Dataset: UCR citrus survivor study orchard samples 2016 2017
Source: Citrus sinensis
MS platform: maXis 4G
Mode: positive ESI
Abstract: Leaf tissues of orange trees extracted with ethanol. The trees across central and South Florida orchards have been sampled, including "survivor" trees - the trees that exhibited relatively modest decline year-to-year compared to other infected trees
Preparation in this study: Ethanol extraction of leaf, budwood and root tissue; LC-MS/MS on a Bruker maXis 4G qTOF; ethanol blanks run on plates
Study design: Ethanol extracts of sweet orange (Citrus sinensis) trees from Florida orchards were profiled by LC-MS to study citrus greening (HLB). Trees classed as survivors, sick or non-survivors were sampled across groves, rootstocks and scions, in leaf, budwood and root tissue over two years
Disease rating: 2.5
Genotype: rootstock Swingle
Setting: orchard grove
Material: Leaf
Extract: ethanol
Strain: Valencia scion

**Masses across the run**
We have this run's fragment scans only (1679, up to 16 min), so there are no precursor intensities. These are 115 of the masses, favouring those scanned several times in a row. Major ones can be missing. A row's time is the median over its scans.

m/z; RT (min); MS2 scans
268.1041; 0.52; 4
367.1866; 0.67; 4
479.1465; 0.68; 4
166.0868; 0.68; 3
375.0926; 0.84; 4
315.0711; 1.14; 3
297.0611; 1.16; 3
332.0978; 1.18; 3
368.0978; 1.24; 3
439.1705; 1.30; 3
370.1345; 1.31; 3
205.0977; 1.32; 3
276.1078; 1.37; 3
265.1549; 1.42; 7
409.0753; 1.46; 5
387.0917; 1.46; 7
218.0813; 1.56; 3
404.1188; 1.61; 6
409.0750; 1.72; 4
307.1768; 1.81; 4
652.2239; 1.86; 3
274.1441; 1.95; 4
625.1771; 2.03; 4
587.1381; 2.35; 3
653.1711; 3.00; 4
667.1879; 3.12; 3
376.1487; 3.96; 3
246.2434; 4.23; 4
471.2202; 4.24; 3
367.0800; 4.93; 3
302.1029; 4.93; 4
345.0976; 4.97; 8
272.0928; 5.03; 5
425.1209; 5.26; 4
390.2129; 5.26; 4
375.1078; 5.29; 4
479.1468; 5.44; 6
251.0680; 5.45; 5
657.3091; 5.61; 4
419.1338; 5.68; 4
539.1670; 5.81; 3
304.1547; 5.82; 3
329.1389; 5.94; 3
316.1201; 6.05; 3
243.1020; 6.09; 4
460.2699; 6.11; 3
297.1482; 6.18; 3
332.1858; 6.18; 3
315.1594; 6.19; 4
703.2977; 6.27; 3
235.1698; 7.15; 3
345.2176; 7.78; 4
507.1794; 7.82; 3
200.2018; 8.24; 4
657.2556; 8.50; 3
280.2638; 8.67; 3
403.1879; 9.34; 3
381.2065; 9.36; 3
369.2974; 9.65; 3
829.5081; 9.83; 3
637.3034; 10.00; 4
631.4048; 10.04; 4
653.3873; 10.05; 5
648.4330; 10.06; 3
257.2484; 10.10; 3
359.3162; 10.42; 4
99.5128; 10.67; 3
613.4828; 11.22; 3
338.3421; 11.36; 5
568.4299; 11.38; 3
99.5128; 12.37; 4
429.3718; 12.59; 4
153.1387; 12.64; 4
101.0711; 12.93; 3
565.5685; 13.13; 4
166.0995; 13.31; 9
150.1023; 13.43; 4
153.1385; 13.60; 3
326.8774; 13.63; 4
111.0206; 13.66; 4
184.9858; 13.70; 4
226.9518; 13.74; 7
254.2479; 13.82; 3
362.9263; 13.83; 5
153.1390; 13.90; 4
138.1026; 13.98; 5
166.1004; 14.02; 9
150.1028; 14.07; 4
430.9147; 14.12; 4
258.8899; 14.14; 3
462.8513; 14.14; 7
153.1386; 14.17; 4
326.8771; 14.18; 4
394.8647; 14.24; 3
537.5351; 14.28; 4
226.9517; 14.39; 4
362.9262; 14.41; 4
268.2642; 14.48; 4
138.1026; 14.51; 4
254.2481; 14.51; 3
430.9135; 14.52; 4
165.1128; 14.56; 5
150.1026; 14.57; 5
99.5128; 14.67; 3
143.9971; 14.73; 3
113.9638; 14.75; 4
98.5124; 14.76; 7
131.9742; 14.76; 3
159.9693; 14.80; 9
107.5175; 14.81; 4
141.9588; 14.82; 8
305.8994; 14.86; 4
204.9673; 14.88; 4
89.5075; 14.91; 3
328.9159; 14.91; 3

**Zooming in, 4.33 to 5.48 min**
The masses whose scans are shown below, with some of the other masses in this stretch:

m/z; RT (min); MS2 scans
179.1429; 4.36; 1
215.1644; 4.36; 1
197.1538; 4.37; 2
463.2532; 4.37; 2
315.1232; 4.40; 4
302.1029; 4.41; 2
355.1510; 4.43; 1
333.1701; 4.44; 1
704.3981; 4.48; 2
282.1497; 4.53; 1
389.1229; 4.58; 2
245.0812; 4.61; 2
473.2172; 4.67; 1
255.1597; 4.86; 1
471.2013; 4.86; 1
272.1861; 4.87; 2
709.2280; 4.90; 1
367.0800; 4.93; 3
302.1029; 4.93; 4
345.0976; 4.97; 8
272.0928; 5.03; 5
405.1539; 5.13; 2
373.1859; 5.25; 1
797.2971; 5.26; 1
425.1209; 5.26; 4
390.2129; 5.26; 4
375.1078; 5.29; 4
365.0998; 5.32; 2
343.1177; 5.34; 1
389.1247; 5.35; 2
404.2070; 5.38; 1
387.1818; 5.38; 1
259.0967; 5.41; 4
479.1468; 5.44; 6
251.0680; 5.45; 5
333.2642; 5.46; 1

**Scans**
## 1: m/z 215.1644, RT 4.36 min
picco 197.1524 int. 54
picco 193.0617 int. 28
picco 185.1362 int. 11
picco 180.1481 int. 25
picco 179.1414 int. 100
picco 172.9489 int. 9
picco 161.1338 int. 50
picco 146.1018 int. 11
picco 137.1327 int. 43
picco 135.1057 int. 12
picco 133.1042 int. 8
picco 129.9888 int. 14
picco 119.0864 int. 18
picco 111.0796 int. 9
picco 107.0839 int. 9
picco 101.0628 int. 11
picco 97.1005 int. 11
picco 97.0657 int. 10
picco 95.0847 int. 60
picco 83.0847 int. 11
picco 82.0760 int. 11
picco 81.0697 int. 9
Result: The ion is C12H23O3+. This scan alone may not settle the call.

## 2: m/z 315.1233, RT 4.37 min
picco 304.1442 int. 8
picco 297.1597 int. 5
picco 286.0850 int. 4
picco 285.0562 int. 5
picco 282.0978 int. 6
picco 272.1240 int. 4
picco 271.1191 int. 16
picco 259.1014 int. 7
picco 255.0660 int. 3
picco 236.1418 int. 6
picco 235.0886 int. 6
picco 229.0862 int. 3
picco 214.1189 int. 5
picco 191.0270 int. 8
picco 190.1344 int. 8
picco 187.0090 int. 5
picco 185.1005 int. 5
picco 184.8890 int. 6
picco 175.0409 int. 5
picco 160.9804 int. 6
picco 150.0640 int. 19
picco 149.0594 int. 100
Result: Tentative composition C18H19O5+.

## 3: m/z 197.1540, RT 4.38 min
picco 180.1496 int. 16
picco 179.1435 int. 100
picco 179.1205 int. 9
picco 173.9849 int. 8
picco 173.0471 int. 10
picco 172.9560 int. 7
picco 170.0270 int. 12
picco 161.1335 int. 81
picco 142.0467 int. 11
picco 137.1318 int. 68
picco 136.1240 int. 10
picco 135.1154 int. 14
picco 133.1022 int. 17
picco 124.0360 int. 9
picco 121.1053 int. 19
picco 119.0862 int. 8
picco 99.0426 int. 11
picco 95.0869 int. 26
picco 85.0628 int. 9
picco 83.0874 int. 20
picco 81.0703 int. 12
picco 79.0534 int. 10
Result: C12H21O2+; most likely C12H20O2 as [M+H]+. No structure assigned. This scan alone may not settle the call.
Possible structures for C12H20O2 [M+H]+ (probability): 6,11-dimethyl-1-oxaspiro[4.6]undecan-2-one, CC1CCCCC(C)C12CCC(=O)O2 0.10; 6-Dodecen-4-olide, CCCCCC=CCC1CCC(=O)O1 0.08; CC1(C)CCC(C)(C)C2OC(=O)CC21 0.07; none of these 0.75

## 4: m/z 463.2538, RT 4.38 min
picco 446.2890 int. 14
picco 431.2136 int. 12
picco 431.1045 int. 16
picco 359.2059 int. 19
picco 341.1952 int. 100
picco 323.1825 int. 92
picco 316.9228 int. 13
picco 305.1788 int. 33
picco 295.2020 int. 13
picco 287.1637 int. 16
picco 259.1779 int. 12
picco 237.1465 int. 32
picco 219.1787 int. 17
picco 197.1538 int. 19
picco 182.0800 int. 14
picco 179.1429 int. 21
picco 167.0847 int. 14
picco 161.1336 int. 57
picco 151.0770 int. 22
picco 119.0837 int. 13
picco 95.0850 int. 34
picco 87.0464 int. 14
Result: No annotation.

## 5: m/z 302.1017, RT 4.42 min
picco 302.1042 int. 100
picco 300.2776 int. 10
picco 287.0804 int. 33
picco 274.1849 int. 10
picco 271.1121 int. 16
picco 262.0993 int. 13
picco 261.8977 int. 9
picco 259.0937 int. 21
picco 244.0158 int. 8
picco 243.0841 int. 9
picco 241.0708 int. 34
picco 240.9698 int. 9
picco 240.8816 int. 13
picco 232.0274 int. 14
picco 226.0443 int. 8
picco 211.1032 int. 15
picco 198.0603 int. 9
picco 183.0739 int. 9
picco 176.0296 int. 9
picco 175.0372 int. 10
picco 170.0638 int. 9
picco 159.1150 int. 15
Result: The ion is C16H16NO5+. This scan alone may not settle the call. Some main peaks are unassigned, so the spectrum may be mixed.

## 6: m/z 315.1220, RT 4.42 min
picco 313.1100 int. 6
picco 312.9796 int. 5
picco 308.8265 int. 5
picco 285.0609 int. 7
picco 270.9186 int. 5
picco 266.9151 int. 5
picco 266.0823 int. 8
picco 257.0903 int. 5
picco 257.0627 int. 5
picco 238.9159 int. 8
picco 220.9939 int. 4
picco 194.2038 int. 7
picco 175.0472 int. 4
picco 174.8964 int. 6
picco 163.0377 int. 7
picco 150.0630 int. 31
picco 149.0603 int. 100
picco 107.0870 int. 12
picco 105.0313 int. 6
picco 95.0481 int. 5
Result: C18H19O5+; most likely C18H18O5 as [M+H]+. No structure assigned. This scan alone may not settle the call.

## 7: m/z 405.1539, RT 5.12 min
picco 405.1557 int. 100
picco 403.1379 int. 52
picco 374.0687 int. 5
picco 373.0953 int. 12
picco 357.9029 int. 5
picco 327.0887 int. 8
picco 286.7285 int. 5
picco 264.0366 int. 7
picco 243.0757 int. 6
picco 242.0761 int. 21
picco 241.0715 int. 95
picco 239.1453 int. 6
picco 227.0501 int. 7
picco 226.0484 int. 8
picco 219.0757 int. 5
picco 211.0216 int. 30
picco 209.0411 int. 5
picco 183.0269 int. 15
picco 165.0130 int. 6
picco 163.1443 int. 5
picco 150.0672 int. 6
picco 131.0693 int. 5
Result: Tentative composition C21H25O8+. This scan alone may not settle the call.

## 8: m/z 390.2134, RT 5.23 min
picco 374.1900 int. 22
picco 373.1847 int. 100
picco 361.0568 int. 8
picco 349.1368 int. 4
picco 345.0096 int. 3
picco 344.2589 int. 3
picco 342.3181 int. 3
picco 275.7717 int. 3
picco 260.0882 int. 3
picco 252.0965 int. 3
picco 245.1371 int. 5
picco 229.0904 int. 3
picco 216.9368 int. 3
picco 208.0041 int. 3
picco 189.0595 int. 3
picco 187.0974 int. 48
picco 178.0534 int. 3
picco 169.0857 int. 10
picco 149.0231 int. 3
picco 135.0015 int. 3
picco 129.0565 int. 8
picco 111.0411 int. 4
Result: Tentative composition C18H32NO8+. This scan alone may not settle the call.

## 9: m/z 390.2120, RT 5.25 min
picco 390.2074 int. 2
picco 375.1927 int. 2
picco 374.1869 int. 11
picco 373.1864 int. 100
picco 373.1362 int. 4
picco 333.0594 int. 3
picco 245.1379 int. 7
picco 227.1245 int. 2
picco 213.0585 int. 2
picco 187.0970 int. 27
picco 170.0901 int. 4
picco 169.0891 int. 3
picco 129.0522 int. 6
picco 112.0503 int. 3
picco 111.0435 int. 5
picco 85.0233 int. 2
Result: C18H32NO8+; most likely C18H28O8 as [M+NH4]+. No structure assigned. This scan alone may not settle the call.

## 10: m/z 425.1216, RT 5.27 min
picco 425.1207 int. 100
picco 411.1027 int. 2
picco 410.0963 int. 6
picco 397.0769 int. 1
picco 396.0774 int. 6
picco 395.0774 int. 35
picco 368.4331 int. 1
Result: The ion is C21H22NaO8+. This scan alone may not settle the call.

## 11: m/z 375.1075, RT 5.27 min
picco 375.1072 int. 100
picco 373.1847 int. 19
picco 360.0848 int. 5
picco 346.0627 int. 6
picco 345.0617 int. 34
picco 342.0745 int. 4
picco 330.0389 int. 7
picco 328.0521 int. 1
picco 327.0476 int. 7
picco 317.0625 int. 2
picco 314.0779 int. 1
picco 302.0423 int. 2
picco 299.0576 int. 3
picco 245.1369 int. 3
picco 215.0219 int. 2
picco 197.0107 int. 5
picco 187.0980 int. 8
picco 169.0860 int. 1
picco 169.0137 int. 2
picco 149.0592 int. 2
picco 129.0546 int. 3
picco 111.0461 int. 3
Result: The ion is C19H19O8+. This scan alone may not settle the call.

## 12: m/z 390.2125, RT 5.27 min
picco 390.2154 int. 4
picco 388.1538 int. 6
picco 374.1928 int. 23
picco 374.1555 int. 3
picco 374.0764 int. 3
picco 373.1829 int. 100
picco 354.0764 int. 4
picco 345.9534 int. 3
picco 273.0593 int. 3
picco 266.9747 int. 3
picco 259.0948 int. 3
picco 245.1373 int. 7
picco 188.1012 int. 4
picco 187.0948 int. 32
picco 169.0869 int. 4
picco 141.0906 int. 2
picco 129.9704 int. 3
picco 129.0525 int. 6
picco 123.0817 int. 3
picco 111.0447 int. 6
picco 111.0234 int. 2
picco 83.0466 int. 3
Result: Tentative composition C19H28N5O4+. This scan alone may not settle the call.

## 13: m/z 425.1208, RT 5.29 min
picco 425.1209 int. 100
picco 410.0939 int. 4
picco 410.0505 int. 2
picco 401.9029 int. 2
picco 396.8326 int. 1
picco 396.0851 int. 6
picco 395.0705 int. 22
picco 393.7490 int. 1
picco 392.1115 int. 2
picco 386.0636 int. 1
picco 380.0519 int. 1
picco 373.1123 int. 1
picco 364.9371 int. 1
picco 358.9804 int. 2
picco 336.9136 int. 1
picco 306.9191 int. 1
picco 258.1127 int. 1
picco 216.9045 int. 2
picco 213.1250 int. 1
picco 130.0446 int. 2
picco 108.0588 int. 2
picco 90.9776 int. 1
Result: C21H22NaO8+; most likely C21H22O8 as [M+Na]+. No structure assigned.

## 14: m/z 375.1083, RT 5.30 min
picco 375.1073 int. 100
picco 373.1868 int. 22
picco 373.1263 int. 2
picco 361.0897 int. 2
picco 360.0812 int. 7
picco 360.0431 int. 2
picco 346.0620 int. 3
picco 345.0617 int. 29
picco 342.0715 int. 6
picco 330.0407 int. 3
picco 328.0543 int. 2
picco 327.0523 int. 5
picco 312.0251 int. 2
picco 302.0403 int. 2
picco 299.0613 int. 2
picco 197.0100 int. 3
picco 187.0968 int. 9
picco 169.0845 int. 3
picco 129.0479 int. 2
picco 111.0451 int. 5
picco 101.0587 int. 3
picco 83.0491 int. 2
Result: The ion is C19H19O8+. This scan alone may not settle the call.

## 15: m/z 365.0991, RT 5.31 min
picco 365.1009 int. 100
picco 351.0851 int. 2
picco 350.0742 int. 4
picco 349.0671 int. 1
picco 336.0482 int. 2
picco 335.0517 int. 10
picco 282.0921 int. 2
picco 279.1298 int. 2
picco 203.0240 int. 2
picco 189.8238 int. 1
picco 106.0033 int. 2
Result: Tentative composition C19H18NaO6+. This scan alone may not settle the call.

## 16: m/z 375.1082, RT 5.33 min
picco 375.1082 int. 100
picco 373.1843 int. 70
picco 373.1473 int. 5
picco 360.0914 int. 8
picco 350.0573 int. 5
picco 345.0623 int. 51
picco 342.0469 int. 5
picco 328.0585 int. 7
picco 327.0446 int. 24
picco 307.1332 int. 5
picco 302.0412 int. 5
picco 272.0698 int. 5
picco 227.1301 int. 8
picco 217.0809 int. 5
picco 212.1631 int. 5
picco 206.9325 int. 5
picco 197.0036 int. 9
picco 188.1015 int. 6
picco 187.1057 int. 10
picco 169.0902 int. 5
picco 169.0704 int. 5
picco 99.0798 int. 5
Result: Fragment formulas: 345.0623 C17H13O8+, 99.0798 C6H11O+. Tentative composition C19H19O8+.

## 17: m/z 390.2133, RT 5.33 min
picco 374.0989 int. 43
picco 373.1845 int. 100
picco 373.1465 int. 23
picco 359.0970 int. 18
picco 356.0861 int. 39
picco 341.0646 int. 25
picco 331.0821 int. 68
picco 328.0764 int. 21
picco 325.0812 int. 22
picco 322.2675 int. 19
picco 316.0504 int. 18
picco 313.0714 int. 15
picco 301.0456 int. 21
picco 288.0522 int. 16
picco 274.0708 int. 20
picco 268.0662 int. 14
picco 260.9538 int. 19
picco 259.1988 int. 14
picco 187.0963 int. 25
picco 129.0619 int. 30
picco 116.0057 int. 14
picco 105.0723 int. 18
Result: Tentative composition C19H28N5O4+. This scan alone may not settle the call.

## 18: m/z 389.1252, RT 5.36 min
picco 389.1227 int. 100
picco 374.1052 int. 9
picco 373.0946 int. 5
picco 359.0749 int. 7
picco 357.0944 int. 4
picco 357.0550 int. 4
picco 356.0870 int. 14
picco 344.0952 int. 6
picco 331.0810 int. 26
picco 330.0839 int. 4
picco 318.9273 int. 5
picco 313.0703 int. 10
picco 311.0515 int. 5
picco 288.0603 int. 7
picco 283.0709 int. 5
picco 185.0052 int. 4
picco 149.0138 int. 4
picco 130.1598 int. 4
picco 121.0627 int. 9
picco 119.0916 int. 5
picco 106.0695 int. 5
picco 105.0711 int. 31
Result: The ion is C20H21O8+. This scan alone may not settle the call.

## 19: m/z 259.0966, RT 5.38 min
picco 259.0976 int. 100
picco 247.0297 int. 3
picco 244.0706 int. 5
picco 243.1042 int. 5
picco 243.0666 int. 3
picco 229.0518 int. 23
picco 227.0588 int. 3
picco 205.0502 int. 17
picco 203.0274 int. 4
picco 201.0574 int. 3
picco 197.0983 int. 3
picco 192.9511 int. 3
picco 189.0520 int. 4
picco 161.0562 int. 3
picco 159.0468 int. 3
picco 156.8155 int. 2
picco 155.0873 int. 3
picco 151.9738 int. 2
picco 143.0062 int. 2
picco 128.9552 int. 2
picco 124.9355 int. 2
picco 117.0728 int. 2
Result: Tentative composition C15H15O4+.

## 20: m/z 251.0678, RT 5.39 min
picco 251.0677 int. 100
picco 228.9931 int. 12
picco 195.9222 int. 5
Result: The ion is C14H12NaO3+. This ion alone may not settle the call.

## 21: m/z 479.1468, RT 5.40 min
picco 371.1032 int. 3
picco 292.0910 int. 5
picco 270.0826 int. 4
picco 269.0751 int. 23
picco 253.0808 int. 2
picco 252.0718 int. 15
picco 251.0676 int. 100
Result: Tentative composition C28H24NaO6+. This scan alone may not settle the call.

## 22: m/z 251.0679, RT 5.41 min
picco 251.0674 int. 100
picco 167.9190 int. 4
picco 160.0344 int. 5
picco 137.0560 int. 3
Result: Tentative composition C14H12NaO3+. This scan alone may not settle the call.

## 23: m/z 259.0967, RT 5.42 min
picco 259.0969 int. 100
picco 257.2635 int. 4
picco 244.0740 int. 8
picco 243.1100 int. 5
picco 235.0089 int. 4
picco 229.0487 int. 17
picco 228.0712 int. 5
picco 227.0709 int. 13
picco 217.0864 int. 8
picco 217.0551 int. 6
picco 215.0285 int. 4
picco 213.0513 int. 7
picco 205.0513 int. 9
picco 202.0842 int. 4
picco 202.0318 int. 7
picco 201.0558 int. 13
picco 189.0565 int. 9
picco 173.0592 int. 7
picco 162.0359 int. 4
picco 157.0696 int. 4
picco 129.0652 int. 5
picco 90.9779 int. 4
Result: The ion is C15H15O4+.

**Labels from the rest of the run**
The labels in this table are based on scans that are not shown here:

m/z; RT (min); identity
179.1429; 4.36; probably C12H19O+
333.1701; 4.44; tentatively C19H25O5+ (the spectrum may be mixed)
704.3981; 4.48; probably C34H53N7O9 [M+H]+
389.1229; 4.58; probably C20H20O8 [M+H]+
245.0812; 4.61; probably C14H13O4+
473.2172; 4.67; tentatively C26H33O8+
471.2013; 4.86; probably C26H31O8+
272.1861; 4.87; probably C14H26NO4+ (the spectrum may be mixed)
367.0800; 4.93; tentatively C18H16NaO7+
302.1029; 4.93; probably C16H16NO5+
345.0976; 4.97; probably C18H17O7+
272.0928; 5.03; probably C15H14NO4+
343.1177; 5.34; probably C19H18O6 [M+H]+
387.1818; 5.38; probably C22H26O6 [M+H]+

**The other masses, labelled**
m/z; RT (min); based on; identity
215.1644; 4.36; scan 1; probably C12H23O3+
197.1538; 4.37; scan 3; probably C12H20O2 [M+H]+
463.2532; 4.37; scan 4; unknown
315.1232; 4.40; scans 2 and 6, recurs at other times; probably C18H18O5 [M+H]+ (perhaps background, or a peak's tail)
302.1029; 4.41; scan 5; probably C16H16NO5+ (the spectrum may be mixed)
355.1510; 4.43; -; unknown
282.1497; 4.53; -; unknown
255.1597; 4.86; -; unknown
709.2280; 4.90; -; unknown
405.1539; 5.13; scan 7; tentatively C21H25O8+
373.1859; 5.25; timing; probably [M+H]+ of the molecule that gives 390.2129 (C18H28O8)
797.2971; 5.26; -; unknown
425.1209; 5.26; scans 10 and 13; probably C21H22O8 [M+Na]+
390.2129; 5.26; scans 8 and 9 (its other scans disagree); probably C18H28O8 [M+NH4]+
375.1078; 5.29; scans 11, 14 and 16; probably C19H19O8+
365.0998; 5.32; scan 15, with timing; probably [M+Na]+ of the molecule that gives 343.1177 (C19H18O6)
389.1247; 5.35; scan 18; probably C20H21O8+
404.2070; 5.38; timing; probably [M+NH4]+ of the molecule that gives 387.1818 (C22H26O6)
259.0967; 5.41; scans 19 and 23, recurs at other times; tentatively C15H15O4+ (perhaps background, or a peak's tail)
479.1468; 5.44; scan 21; tentatively C28H24NaO6+
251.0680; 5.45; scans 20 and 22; probably C14H12NaO3+
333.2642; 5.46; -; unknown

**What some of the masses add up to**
- At 5.26 min, 2 masses probably come from one molecule, C18H28O8: 390.2129 [M+NH4]+ and 373.1859 [M+H]+.
- At 5.34 min, 2 masses probably come from one molecule, C19H18O6: 343.1177 [M+H]+ and 365.0998 [M+Na]+.
- At 5.38 min, 2 masses probably come from one molecule, C22H26O6: 387.1818 [M+H]+ and 404.2070 [M+NH4]+.